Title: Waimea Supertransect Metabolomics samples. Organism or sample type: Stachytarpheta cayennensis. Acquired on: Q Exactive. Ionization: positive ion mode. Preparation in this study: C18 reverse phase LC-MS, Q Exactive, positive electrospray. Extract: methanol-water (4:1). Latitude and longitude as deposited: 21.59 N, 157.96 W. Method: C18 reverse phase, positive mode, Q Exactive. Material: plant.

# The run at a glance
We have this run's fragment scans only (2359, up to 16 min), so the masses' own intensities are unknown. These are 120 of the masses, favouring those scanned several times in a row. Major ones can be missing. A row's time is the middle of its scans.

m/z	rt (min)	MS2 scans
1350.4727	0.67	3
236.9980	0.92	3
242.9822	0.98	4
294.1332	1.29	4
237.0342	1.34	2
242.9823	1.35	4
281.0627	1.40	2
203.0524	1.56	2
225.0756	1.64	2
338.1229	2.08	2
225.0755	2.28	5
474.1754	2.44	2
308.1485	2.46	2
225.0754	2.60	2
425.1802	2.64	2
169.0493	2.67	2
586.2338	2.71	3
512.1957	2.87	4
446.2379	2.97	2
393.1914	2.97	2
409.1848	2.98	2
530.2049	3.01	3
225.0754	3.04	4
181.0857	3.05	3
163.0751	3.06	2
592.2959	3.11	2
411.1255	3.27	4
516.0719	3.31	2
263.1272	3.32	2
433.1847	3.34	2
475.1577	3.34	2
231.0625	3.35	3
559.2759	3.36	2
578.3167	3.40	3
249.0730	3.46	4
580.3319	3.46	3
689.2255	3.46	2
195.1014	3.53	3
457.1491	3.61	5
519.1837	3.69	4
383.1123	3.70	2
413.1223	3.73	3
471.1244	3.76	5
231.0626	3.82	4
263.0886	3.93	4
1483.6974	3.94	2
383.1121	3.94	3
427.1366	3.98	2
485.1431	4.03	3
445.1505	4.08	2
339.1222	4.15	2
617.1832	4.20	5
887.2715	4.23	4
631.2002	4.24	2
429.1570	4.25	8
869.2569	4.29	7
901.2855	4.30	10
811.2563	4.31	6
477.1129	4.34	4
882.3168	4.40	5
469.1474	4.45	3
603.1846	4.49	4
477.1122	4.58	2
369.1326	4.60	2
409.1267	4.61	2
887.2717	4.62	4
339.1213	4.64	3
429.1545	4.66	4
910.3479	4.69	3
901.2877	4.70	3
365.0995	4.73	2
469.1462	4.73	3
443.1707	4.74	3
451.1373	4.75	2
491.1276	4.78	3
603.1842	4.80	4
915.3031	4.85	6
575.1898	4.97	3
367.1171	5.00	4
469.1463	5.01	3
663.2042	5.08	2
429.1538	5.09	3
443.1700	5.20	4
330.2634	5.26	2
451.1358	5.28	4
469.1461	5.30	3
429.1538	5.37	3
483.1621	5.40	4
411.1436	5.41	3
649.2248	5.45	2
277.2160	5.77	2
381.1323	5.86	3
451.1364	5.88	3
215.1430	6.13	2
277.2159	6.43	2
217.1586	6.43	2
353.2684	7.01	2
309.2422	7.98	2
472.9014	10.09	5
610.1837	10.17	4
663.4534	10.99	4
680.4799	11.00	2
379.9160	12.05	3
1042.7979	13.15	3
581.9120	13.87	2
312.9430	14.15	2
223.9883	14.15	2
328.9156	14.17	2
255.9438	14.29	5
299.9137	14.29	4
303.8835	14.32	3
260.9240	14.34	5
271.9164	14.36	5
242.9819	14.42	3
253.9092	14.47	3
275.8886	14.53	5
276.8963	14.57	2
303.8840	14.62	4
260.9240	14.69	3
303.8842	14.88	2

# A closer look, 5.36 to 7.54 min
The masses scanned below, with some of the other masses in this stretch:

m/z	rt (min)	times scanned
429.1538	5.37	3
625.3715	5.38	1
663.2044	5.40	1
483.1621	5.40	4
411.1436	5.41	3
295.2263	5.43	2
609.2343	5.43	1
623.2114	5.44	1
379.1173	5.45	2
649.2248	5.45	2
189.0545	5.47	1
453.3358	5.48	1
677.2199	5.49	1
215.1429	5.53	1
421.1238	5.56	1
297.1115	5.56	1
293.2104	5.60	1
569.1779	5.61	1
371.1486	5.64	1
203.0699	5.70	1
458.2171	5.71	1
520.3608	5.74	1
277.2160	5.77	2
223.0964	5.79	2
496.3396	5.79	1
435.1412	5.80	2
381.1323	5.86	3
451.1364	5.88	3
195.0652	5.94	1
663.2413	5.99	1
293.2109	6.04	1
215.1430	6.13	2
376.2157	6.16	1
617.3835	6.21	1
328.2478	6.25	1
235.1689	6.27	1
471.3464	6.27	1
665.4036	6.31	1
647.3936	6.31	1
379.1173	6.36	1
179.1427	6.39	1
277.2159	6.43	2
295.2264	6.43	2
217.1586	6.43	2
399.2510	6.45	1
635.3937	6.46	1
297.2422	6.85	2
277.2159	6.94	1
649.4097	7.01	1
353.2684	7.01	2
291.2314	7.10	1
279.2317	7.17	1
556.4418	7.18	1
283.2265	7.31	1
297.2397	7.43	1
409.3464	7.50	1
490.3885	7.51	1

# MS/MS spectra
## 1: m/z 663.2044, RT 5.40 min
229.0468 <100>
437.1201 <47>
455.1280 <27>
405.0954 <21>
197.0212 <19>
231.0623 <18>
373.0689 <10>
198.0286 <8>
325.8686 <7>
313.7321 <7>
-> Likely formula C33H36O13 ([M+Na]+, ion C33H36NaO13+).
Peak formulas, by exact mass: 197.0212 C10H6NaO3+; 229.0468 C11H10NaO4+; 231.0623 C11H12NaO4+; 373.0689 C20H14NaO6+; 405.0954 C21H18NaO7+; 437.1201 C22H22NaO8+

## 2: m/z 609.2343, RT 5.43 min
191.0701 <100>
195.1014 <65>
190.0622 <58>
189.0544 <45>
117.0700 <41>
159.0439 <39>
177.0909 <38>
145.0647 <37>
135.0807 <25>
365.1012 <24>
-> By mass alone: 135.0807 C9H11O+, 117.0700 C9H9+. Ranked ion formulas (unconfirmed): C33H37O11+ 0.17.

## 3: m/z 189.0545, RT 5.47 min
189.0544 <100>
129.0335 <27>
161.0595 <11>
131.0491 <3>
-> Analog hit: Sinapyl alcohol | COc1cc(C=CCO)cc(OC)c1O | [M+H-H2O]+ | delta -4.0313 | -H4. That gives C11H9O3+. The formula is firmer than the structure.
Peak formulas, by exact mass: 129.0335 C9H5O+ (loss of C2H4O2); 131.0491 C9H7O+ (loss of C2H2O2); 161.0595 C10H9O2+ (loss of CO); 189.0544 precursor

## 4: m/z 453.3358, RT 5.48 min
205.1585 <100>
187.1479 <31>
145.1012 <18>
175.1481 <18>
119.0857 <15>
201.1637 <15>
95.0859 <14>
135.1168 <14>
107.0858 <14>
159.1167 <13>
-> Composition C30H45O3+; not identified further. Likely class: Prenol lipids.
Peak formulas, by exact mass: 95.0859 C7H11+; 107.0858 C8H11+; 119.0857 C9H11+; 135.1168 C10H15+; 145.1012 C11H13+; 159.1167 C12H15+; 175.1481 C13H19+; 187.1479 C14H19+; 201.1637 C15H21+; 205.1585 C14H21O+

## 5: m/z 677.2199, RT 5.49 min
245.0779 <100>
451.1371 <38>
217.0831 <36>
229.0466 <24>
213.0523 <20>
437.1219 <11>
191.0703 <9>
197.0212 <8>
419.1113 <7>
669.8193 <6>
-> Ranked ion formulas (unconfirmed): C29H42O16P+ 0.53; C34H38NaO13+ 0.46. Top candidate: [M+H]+ of C29H41O16P. If C29H42O16P+: fragments: 451.1371 C18H28O11P+, 437.1219 C17H26O11P+, 419.1113 C17H24O10P+, 245.0779 C7H18O7P+, 229.0466 C6H14O7P+, 217.0831 C6H18O6P+, 213.0523 C6H14O6P+, 197.0212 C5H10O6P+, 191.0703 C11H11O3+.

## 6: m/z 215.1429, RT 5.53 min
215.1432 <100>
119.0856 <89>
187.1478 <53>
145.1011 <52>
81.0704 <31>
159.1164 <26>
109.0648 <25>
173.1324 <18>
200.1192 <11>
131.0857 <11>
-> Composition C15H19O+; not identified further.
Peak formulas, by exact mass: 81.0704 C6H9+; 109.0648 C7H9O+; 119.0856 C9H11+ (loss of C6H8O); 131.0857 C10H11+ (loss of C5H8O); 145.1011 C11H13+ (loss of C4H6O); 159.1164 C12H15+ (loss of C3H4O); 173.1324 C13H17+ (loss of C2H2O); 187.1478 C14H19+ (loss of CO); 200.1192 C14H16O+•; 215.1432 precursor

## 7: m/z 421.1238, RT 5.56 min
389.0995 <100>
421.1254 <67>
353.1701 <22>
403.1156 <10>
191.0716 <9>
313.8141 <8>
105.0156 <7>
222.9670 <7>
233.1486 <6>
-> Best ion formula, uncertain: C22H22NaO7+. A better scan would help confirm this.
Peak formulas, by exact mass: 389.0995 C21H18NaO6+ (loss of CH4O); 403.1156 C22H20NaO6+ (loss of H2O); 421.1254 precursor

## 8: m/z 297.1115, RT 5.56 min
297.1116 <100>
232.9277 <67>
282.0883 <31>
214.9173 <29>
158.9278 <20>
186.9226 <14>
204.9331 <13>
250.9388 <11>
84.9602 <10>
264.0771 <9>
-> Reads as inorganic or metal-containing ion.

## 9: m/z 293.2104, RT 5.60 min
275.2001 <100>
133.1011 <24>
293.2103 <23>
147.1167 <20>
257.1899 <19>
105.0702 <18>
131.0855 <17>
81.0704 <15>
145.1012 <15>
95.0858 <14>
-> Likely formula C18H28O3 ([M+H]+, ion C18H29O3+).
Peak formulas, by exact mass: 81.0704 C6H9+; 95.0858 C7H11+; 105.0702 C8H9+; 131.0855 C10H11+; 133.1011 C10H13+; 145.1012 C11H13+; 147.1167 C11H15+; 257.1899 C18H25O+ (loss of 2 H2O); 275.2001 C18H27O2+ (loss of H2O); 293.2103 precursor
Structure candidates for C18H28O3 [M+H]+, most likely first: 0.08 10-OPDA, CCC=CCC1C=CC(=O)C1CCCCCCCC(=O)O; 0.08 8-[3-oxo-2-[(E)-pent-2-enyl]cyclopenten-1-yl]octanoic acid, CCC=CCC1=C(CCCCCCCC(=O)O)CCC1=O; 0.84 not listed

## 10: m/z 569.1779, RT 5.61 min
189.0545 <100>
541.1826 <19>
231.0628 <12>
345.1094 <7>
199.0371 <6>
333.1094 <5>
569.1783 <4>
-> Precursor loses CO to 541.1826. Ranked ion formulas (unconfirmed): C26H34O12P+ 0.44; C31H30NaO9+ 0.41; C28H34KO10+ 0.10.

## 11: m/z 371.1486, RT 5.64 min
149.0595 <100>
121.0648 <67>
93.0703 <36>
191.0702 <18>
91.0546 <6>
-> Composition C21H23O6+; not identified further.
Peak formulas, by exact mass: 91.0546 C7H7+; 93.0703 C7H9+; 121.0648 C8H9O+; 149.0595 C9H9O2+; 191.0702 C11H11O3+

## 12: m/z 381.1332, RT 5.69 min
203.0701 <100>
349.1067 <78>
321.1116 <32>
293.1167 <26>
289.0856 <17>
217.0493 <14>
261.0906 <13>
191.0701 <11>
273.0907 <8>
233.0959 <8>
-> Composition C22H21O6+; not identified further.
Peak formulas, by exact mass: 191.0701 C11H11O3+; 203.0701 C12H11O3+; 217.0493 C12H9O4+; 233.0959 C17H13O+; 261.0906 C18H13O2+; 273.0907 C19H13O2+; 289.0856 C19H13O3+ (loss of C3H8O3); 293.1167 C19H17O3+ (loss of C3H4O3); 321.1116 C20H17O4+ (loss of C2H4O2); 349.1067 C21H17O5+ (loss of CH4O)

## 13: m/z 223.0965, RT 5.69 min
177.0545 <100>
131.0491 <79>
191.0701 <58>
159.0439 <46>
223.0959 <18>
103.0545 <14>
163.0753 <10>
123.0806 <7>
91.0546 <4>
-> Likely formula C12H14O4 ([M+H]+, ion C12H15O4+).
Peak formulas, by exact mass: 91.0546 C7H7+; 103.0545 C8H7+; 123.0806 C8H11O+; 131.0491 C9H7O+ (loss of C3H8O3); 159.0439 C10H7O2+; 163.0753 C10H11O2+ (loss of C2H4O2); 177.0545 C10H9O3+ (loss of C2H6O); 191.0701 C11H11O3+ (loss of CH4O); 223.0959 precursor
Structure candidates for C12H14O4 [M+H]+, most likely first: 0.06 dimethyl 2-benzylpropanedioate, COC(=O)C(Cc1ccccc1)C(=O)OC; 0.04 dimethyl 3,3a,6,6a-tetrahydropentalene-1,4-dicarboxylate, COC(=O)C1=CCC2C(C(=O)OC)=CCC12; 0.90 not listed

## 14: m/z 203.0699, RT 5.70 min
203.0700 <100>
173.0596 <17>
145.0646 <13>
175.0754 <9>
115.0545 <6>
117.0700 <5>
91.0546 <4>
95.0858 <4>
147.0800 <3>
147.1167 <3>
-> Composition C12H11O3+; not identified further.
Peak formulas, by exact mass: 91.0546 C7H7+; 115.0545 C9H7+ (loss of C3H4O3); 117.0700 C9H9+ (loss of C3H2O3); 145.0646 C10H9O+ (loss of C2H2O2); 147.0800 C10H11O+ (loss of C2O2); 173.0596 C11H9O2+ (loss of CH2O); 175.0754 C11H11O2+ (loss of CO); 203.0700 precursor

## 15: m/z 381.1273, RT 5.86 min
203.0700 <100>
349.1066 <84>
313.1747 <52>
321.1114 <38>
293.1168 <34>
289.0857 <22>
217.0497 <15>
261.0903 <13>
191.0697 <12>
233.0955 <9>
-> Likely calcium adduct ion: CaC17H27NO4S+.

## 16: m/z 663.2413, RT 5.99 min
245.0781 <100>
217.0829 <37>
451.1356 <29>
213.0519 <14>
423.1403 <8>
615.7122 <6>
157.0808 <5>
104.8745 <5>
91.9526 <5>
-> Best ion formula, uncertain: C34H40NaO12+.
Peak formulas, by exact mass: 213.0519 C11H10NaO3+; 217.0829 C11H14NaO3+; 245.0781 C12H14NaO4+; 423.1403 C22H24NaO7+; 451.1356 C23H24NaO8+

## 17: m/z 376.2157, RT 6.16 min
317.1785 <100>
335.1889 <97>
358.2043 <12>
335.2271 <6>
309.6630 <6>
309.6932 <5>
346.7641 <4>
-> Ranked ion formulas (unconfirmed): C18H34NO5S+ 0.17.

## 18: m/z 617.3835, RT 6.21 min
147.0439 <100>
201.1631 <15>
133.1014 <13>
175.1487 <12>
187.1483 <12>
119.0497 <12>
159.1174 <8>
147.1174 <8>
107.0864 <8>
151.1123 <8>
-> Likely formula C39H52O6 ([M+H]+, ion C39H53O6+).
Peak formulas, by exact mass: 107.0864 C8H11+; 119.0497 C8H7O+; 133.1014 C10H13+; 147.0439 C9H7O2+; 147.1174 C11H15+; 151.1123 C10H15O+; 159.1174 C12H15+; 175.1487 C13H19+; 187.1483 C14H19+; 201.1631 C15H21+

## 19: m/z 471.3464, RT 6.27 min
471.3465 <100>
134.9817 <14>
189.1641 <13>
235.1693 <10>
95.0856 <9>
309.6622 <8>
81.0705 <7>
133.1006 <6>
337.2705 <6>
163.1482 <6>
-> Likely formula C30H46O4 ([M+H]+, ion C30H47O4+). Likely class: Prenol lipids.
Peak formulas, by exact mass: 81.0705 C6H9+; 95.0856 C7H11+; 133.1006 C10H13+; 163.1482 C12H19+; 189.1641 C14H21+; 235.1693 C15H23O2+; 471.3465 precursor

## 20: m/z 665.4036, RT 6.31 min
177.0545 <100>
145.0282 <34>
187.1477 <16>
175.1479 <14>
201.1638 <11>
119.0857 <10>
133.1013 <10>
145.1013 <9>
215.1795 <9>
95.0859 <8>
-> Likely formula C40H56O8 ([M+H]+, ion C40H57O8+).
Peak formulas, by exact mass: 95.0859 C7H11+; 119.0857 C9H11+; 133.1013 C10H13+; 145.0282 C9H5O2+; 145.1013 C11H13+; 175.1479 C13H19+; 177.0545 C10H9O3+; 187.1477 C14H19+; 201.1638 C15H21+; 215.1795 C16H23+
Structure candidates for C40H56O8 [M+H]+, most likely first: 0.14 3-O-trans-Feruloyleuscaphic acid, COc1cc(C=CC(=O)OC2C(O)CC3(C)C(CCC4(C)C3CC=C3C5C(C(=O)O)(CCC(C)C5(C)O)CCC34C)C2(C)C)ccc1O; 0.03 COc1cc(C=CC(=O)OCC2(C)C(O)C(O)CC3(C)C2CCC2(C)C3CC=C3C4CC(C)(C)CCC4(C(=O)O)CCC32C)ccc1O (in silico); 0.83 not listed

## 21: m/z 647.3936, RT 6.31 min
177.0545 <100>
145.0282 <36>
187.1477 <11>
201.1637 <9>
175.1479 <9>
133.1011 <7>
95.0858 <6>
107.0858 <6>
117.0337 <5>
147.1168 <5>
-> Likely formula C40H54O7 ([M+H]+, ion C40H55O7+). Likely class: Prenol lipids.
Peak formulas, by exact mass: 95.0858 C7H11+; 107.0858 C8H11+; 117.0337 C8H5O+; 133.1011 C10H13+; 145.0282 C9H5O2+; 147.1168 C11H15+; 175.1479 C13H19+; 177.0545 C10H9O3+; 187.1477 C14H19+; 201.1637 C15H21+
Structure candidates for C40H54O7 [M+H]+, most likely first: 0.08 COc1cc(C=CC(=O)OC2CCC3(C)C(CCC4(C)C3C(=O)C=C3C5C(C)C(C)CCC5(C(=O)O)CCC34C)C2(C)C)ccc1O (in silico); 0.03 COc1cc(C=CC(=O)OC2CCC3(C)C(CCC4(C)C3C(=O)C=C3C5CC(C)(C)CCC5(C(=O)O)CCC34C)C2(C)C)ccc1O (in silico); 0.89 not listed

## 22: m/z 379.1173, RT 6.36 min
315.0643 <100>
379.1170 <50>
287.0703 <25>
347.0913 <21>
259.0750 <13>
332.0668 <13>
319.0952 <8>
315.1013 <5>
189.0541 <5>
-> Likely formula C22H18O6 ([M+H]+, ion C22H19O6+).

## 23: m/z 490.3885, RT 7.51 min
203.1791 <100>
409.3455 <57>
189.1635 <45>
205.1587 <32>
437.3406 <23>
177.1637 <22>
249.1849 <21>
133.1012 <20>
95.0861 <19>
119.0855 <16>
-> Likely Maslinic acid, CC1(C)CCC2(C(=O)O)CCC3(C)C(=CCC4C5(C)CC(O)C(O)C(C)(C)C5CCC43C)C2C1 or a close isomer (C30H48O4, [M+NH4]+).
Peak formulas, by exact mass: 95.0861 C7H11+; 119.0855 C9H11+; 133.1012 C10H13+; 177.1637 C13H21+; 189.1635 C14H21+; 203.1791 C15H23+; 205.1587 C14H21O+; 249.1849 C16H25O2+; 409.3455 C29H45O+; 437.3406 C30H45O2+ (loss of 2 H2O + NH3)
Structure candidates for C30H48O4 [M+NH4]+, most likely first: 0.33 Maslinic acid, CC1(C)CCC2(C(=O)O)CCC3(C)C(=CCC4C5(C)CC(O)C(O)C(C)(C)C5CCC43C)C2C1; 0.20 Corosolic acid, CC1CCC2(C(=O)O)CCC3(C)C(=CCC4C5(C)CC(O)C(O)C(C)(C)C5CCC43C)C2C1C; 0.47 not listed

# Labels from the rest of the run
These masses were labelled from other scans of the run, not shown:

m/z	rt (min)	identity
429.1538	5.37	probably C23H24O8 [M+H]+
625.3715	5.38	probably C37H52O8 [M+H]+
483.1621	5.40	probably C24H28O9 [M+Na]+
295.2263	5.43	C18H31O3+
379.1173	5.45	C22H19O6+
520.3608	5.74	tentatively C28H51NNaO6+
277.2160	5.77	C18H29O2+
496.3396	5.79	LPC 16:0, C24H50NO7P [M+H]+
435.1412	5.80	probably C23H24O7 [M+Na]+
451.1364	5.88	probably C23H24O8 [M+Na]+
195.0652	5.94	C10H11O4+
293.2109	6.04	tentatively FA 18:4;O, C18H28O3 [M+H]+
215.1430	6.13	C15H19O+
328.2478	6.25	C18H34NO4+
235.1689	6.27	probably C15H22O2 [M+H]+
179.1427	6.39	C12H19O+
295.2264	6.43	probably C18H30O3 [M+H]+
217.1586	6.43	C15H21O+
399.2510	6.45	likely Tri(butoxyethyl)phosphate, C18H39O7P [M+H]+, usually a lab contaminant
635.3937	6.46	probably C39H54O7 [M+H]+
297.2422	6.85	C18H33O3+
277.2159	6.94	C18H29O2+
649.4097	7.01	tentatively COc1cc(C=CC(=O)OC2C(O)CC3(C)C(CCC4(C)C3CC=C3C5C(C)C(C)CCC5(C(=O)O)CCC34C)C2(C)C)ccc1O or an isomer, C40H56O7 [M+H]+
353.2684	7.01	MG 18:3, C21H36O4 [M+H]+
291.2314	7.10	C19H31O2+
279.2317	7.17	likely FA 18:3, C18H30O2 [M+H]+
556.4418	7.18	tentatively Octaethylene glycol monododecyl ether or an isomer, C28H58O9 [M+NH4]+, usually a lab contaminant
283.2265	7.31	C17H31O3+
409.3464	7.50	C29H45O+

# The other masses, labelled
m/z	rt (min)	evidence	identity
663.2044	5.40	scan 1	probably C33H36O13 [M+Na]+
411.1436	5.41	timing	probably [M+H-H2O]+ of the molecule that gives 429.1538 (C23H24O8)
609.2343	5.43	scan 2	unknown
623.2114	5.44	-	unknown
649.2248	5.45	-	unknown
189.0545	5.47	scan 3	C11H9O3+
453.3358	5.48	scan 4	C30H45O3+
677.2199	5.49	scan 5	unknown
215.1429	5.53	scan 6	C15H19O+
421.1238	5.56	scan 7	tentatively C22H22NaO7+
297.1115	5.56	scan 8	probably an inorganic or metal-containing ion
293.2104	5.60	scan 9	probably C18H28O3 [M+H]+
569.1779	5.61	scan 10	unknown
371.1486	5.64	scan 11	C21H23O6+
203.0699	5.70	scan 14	C12H11O3+
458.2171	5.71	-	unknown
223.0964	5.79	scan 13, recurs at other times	probably C12H14O4 [M+H]+ (perhaps background, or a peak's tail)
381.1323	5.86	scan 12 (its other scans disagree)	C22H21O6+
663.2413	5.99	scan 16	tentatively C34H40NaO12+
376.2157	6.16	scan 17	unknown
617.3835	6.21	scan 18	probably C39H52O6 [M+H]+
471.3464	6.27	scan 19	probably C30H46O4 [M+H]+
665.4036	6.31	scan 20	probably C40H56O8 [M+H]+
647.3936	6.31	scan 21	probably C40H54O7 [M+H]+
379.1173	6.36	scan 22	probably C22H18O6 [M+H]+
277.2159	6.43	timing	probably [M+H-H2O]+ of the molecule that gives 295.2264 (C18H30O3)
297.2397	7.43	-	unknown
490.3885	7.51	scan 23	likely Maslinic acid or an isomer, C30H48O4 [M+NH4]+

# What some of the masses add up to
- At 5.37 min, 2 masses probably come from one molecule, C23H24O8: 429.1538 [M+H]+ and 411.1436 [M+H-H2O]+.
- At 6.43 min, 2 masses probably come from one molecule, C18H30O3: 295.2264 [M+H]+ and 277.2159 [M+H-H2O]+.